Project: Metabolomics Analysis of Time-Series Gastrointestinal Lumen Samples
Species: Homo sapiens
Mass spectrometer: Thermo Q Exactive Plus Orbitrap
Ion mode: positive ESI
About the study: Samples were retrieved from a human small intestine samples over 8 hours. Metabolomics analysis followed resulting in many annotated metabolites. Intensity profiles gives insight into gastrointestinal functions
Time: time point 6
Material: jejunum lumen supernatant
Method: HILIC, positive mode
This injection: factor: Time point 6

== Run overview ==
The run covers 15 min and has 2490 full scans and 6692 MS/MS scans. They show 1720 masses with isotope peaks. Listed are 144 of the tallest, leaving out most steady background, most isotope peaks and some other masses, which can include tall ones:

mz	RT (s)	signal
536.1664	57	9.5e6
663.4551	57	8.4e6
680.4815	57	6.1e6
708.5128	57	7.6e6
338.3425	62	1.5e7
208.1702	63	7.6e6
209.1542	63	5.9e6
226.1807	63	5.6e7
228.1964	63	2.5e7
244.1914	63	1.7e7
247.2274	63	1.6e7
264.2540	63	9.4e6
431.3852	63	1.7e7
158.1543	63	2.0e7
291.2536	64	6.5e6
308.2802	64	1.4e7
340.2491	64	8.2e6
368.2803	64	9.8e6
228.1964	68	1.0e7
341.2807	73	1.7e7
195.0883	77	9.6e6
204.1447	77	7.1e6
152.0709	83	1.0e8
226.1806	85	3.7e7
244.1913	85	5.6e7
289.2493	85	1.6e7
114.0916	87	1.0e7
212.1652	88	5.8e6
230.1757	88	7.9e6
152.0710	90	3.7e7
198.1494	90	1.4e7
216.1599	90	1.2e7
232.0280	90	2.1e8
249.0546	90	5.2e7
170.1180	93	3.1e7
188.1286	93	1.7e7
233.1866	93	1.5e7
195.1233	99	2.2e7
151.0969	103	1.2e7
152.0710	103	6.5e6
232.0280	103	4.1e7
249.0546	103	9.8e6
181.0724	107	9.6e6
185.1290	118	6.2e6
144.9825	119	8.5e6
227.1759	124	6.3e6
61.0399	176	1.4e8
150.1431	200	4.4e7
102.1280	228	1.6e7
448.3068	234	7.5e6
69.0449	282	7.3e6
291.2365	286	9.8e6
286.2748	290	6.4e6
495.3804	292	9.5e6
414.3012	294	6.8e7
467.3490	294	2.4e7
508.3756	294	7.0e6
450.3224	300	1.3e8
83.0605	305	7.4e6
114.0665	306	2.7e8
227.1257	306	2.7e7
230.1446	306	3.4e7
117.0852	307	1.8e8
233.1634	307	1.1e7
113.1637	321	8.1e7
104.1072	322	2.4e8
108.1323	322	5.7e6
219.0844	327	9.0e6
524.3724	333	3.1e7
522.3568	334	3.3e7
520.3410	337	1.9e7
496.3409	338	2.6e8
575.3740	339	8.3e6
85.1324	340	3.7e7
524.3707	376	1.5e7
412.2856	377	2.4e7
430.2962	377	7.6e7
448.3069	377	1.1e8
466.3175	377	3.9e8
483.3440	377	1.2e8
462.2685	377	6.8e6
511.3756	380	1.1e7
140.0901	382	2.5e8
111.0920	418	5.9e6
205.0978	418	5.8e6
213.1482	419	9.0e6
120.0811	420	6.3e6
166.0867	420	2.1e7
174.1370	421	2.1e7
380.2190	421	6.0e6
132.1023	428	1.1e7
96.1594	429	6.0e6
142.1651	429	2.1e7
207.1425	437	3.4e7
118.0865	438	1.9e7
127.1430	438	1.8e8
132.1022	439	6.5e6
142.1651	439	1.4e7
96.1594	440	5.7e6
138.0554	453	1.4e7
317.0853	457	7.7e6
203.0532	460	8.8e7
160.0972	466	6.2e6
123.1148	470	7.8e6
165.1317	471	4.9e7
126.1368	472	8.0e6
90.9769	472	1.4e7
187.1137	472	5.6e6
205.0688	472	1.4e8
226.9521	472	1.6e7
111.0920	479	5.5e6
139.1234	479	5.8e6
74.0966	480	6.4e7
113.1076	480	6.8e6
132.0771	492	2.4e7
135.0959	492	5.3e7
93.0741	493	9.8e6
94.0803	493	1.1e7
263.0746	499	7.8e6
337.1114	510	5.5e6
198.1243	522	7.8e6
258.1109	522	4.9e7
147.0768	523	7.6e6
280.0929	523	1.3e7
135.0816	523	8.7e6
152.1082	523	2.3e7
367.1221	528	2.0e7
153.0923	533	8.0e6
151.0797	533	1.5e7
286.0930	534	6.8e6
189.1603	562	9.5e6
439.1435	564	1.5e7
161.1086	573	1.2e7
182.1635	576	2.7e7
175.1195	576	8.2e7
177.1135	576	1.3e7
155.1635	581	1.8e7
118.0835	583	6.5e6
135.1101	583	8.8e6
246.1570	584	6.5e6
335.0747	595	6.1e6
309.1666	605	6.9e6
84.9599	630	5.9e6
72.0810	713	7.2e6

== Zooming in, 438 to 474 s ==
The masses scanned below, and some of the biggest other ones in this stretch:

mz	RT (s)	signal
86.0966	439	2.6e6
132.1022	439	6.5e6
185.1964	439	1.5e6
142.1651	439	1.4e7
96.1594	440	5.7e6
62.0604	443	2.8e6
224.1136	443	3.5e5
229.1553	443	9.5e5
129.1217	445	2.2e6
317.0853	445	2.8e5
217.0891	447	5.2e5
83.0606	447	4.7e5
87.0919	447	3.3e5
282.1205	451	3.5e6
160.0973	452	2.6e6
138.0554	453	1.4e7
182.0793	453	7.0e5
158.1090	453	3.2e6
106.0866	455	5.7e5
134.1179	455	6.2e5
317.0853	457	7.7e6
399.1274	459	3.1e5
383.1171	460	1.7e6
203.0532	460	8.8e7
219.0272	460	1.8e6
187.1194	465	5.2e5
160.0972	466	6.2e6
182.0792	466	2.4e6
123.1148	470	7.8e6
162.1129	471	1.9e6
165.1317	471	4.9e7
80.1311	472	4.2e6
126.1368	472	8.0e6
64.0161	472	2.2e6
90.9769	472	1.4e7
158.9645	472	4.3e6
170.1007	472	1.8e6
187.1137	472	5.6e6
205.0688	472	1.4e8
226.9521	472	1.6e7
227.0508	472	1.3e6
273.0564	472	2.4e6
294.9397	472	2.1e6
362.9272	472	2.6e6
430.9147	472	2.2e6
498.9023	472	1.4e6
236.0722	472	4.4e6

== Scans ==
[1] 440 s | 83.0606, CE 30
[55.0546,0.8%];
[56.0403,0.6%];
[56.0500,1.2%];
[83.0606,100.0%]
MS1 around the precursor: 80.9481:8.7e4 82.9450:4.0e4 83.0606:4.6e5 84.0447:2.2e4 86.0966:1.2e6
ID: Likely formula C4H6N2 ([M+H]+, ion C4H7N2+).

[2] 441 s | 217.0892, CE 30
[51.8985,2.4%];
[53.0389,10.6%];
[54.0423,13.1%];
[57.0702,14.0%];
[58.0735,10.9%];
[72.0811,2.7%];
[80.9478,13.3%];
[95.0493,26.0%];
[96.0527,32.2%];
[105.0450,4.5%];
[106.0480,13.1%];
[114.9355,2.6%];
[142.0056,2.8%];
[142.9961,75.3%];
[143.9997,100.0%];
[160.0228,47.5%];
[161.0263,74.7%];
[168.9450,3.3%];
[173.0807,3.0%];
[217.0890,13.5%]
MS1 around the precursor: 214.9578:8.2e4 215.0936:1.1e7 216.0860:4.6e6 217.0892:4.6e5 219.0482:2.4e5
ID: Probably not a sample metabolite as such: magnesium adduct ion, MgC4H16N3O4Na+.

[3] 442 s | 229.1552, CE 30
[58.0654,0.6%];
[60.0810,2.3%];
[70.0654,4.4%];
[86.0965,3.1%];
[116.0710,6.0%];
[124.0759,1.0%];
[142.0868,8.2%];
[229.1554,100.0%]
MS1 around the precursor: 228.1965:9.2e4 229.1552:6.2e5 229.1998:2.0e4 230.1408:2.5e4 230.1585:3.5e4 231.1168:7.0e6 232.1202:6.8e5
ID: [M]+ of C11H21N2O3; best candidate, uncertain: Tmap, CC(C(=O)N1CCCC1C(=O)[O-])[N+](C)(C)C. Likely class: Carboxylic acids and derivatives.
Structure candidates for C11H20N2O3 [M]+, most likely first:
- Tmap, CC(C(=O)N1CCCC1C(=O)[O-])[N+](C)(C)C (67%)
- not listed (33%)

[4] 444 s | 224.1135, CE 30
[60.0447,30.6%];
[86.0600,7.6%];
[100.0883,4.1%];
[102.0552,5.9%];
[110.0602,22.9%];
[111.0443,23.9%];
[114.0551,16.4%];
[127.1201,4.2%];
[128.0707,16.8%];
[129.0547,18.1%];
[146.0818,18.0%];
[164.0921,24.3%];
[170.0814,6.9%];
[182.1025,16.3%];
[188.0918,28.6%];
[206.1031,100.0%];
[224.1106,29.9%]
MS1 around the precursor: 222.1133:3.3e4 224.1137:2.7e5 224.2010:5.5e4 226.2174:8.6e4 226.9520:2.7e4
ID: Likely formula C8H17NO6 ([M+H]+, ion C8H18NO6+). Likely class: Organooxygen compounds.
Structure candidates for C8H17NO6 [M+H]+, most likely first:
- N-(1,3,4,5,6-pentahydroxyhexan-2-yl)acetamide, CC(=O)NC(CO)C(O)C(O)C(O)CO (45%)
- N-[(2S,3R,4R,5R)-2,3,4,5,6-pentahydroxyhexyl]acetamide, CC(=O)NCC(O)C(O)C(O)C(O)CO (10%)
- CC(=O)NC(CO)C(O)C(CO)OCO (4%)
- not listed (41%)

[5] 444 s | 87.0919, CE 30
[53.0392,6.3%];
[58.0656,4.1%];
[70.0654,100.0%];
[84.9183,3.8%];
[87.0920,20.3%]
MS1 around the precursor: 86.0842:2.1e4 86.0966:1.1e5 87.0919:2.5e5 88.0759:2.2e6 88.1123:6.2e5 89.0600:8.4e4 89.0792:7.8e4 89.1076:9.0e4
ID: Likely formula C4H10N2 ([M+H]+, ion C4H11N2+). This scan alone may not settle the call.
Structure candidates for C4H10N2 [M+H]+, most likely first:
- 2-methylcyclopropane-1,1-diamine, CC1CC1(N)N (24%)
- 1-imino-2-methylpropan-2-amine, CC(C)(N)C=N (6%)
- 3-iminobutan-2-amine, CC(=N)C(C)N (5%)
- 2-methylpropanimidamide, CC(C)C(=N)N (3%)
- not listed (62%)

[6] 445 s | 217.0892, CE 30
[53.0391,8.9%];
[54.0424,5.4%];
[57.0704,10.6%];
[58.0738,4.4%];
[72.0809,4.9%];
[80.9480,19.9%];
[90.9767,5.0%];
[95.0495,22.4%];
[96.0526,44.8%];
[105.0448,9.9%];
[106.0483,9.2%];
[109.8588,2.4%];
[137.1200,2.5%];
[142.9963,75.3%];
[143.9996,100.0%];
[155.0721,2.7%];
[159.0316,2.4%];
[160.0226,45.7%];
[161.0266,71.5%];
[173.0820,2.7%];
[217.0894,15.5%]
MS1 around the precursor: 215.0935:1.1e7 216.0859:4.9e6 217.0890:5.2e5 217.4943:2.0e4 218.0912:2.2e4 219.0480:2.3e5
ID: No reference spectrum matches. Formula: undetermined. Precursor loses C4H8 to 161.0266. Small ions: 95.0495 C6H7O+, 57.0704 C4H9+, 53.0391 C4H5+.

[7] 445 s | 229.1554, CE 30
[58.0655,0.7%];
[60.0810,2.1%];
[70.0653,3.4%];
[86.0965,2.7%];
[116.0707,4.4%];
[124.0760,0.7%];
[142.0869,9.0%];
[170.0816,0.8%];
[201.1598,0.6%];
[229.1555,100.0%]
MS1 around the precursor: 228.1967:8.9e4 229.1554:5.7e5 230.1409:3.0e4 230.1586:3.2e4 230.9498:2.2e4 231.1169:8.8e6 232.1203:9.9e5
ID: [M]+ of C11H21N2O3; best candidate, uncertain: Tmap, CC(C(=O)N1CCCC1C(=O)[O-])[N+](C)(C)C. Likely class: Carboxylic acids and derivatives.
Structure candidates for C11H20N2O3 [M]+, most likely first:
- Tmap, CC(C(=O)N1CCCC1C(=O)[O-])[N+](C)(C)C (68%)
- not listed (32%)

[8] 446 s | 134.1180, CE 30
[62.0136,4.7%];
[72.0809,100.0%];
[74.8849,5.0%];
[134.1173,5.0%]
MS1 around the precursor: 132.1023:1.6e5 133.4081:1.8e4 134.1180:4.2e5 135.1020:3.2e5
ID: Likely formula C6H15NO2 ([M+H]+, ion C6H16NO2+).
Structure candidates for C6H15NO2 [M+H]+, most likely first:
- 2-(2-(Dimethylamino)ethoxy)ethanol, CN(C)CCOCCO (23%)
- 2-(3-amino-2-methylpropoxy)ethanol, CC(CN)COCCO (3%)
- not listed (74%)

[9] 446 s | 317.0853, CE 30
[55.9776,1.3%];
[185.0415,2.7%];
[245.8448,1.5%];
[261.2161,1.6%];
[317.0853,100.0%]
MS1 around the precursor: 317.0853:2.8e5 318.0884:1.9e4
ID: Ion formula probably C11H18NaO9+. This scan alone may not settle the call.

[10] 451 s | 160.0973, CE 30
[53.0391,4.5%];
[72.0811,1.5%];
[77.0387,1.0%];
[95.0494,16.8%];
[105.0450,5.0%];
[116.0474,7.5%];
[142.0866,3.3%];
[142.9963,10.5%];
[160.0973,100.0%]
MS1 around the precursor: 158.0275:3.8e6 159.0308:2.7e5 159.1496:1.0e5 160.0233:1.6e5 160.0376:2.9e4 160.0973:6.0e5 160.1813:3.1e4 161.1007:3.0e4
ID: Ion formula probably C7H14NO3+.

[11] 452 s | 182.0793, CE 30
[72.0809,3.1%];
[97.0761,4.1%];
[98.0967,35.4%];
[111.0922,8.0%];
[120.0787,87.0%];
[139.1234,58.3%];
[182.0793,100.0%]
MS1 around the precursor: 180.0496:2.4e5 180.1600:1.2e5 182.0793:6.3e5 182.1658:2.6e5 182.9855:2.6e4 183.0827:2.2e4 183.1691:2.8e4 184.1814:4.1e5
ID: Ion formula probably C7H13NNaO3+.

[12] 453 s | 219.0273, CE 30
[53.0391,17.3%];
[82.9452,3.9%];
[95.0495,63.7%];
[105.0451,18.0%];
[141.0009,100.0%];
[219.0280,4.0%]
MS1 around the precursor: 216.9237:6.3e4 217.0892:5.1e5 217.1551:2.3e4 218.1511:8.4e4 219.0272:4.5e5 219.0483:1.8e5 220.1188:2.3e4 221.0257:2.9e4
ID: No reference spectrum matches. Formula: undetermined. Small ions: 95.0495 C6H7O+, 53.0391 C4H5+.

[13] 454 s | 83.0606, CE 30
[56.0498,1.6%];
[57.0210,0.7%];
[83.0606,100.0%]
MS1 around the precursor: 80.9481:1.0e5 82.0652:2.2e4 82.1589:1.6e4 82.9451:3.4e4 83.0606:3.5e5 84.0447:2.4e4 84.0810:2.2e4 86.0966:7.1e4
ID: Likely formula C4H6N2 ([M+H]+, ion C4H7N2+). This scan alone may not settle the call.
Structure candidates for C4H6N2 [M+H]+, most likely first:
- Fomepizole, Cc1cn[nH]c1 (29%)
- 4-methylimidazole, Cc1cnc[nH]1 (4%)
- 1-Methylimidazole, Cn1ccnc1 (4%)
- not listed (63%)

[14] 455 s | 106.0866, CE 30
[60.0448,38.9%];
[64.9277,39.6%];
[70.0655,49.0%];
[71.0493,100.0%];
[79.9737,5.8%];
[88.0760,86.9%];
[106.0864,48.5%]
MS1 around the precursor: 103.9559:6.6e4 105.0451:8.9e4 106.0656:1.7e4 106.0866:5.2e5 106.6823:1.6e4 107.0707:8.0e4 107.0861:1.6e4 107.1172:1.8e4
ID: Likely formula C4H11NO2 ([M+H]+, ion C4H12NO2+).
Structure candidates for C4H11NO2 [M+H]+, most likely first:
- 2-aminobutane-1,4-diol, NC(CO)CCO (21%)
- not listed (79%)

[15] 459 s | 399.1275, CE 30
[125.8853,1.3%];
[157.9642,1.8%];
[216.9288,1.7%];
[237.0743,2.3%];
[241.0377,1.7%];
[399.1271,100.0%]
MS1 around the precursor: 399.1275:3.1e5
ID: Likely formula C16H24O10 ([M+Na]+, ion C16H24NaO10+).

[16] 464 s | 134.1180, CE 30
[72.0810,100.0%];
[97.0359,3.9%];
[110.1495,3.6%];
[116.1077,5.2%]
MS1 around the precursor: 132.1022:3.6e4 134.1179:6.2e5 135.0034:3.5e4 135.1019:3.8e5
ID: Likely formula C6H15NO2 ([M+H]+, ion C6H16NO2+).
Structure candidates for C6H15NO2 [M+H]+, most likely first:
- 1-(3-hydroxypropylamino)propan-2-ol, CC(O)CNCCCO (in silico) (10%)
- 2-(2-(Dimethylamino)ethoxy)ethanol, CN(C)CCOCCO (4%)
- not listed (86%)

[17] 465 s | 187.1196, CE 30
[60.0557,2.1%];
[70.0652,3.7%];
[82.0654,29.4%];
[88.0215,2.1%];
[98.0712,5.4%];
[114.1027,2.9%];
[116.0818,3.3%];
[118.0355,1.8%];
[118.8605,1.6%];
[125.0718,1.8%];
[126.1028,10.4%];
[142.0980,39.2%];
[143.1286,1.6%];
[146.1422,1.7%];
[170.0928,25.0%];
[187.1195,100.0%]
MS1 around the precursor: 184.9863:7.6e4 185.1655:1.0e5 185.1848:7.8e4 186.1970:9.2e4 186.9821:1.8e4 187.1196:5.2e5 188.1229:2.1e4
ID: Ion formula C7H15N4O2+; adduct and structure open. Likely class: Carboxylic acids and derivatives.
Structure candidates for C7H14N4O2 [M+H]+, most likely first:
- NC1=NCCC(CC(N)C(=O)O)N1 (6%)
- 1-[2-[(2S,4R)-4-amino-5-oxooxolan-2-yl]ethyl]guanidine, N=C(N)NCCC1CC(N)C(=O)O1 (4%)
- not listed (90%)

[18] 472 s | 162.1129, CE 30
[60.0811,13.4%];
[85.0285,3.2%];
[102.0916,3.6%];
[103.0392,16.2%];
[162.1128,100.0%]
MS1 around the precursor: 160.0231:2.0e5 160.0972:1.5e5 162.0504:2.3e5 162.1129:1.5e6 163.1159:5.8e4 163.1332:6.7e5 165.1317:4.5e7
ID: Ion formula C7H16NO3+; adduct and structure open.

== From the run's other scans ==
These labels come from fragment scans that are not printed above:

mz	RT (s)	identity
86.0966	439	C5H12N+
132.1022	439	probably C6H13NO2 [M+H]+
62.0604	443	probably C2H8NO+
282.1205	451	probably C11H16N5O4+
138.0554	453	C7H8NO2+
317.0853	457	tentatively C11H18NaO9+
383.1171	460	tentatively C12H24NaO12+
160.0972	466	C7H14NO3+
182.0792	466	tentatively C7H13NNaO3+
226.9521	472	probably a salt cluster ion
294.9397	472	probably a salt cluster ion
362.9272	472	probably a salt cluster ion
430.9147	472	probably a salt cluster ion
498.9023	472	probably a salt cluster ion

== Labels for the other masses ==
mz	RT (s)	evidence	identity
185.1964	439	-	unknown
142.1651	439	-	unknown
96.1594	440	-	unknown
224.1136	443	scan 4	probably C8H17NO6 [M+H]+
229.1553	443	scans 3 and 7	tentatively Tmap, C11H21N2O3 [M]+
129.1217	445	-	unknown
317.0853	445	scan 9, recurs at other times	tentatively C11H18NaO9+ (perhaps background, or a peak's tail)
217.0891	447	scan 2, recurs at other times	probably a magnesium adduct ion (perhaps background, or a peak's tail)
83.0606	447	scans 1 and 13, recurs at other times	probably C4H6N2 [M+H]+ (perhaps background, or a peak's tail)
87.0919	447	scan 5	probably C4H10N2 [M+H]+
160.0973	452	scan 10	tentatively C7H14NO3+
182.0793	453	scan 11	tentatively C7H13NNaO3+
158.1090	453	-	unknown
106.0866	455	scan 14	probably C4H11NO2 [M+H]+
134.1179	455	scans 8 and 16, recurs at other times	probably C6H15NO2 [M+H]+ (perhaps background, or a peak's tail)
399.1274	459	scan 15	probably C16H24O10 [M+Na]+
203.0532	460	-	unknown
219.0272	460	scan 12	unknown
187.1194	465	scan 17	C7H15N4O2+
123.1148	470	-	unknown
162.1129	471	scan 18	C7H16NO3+
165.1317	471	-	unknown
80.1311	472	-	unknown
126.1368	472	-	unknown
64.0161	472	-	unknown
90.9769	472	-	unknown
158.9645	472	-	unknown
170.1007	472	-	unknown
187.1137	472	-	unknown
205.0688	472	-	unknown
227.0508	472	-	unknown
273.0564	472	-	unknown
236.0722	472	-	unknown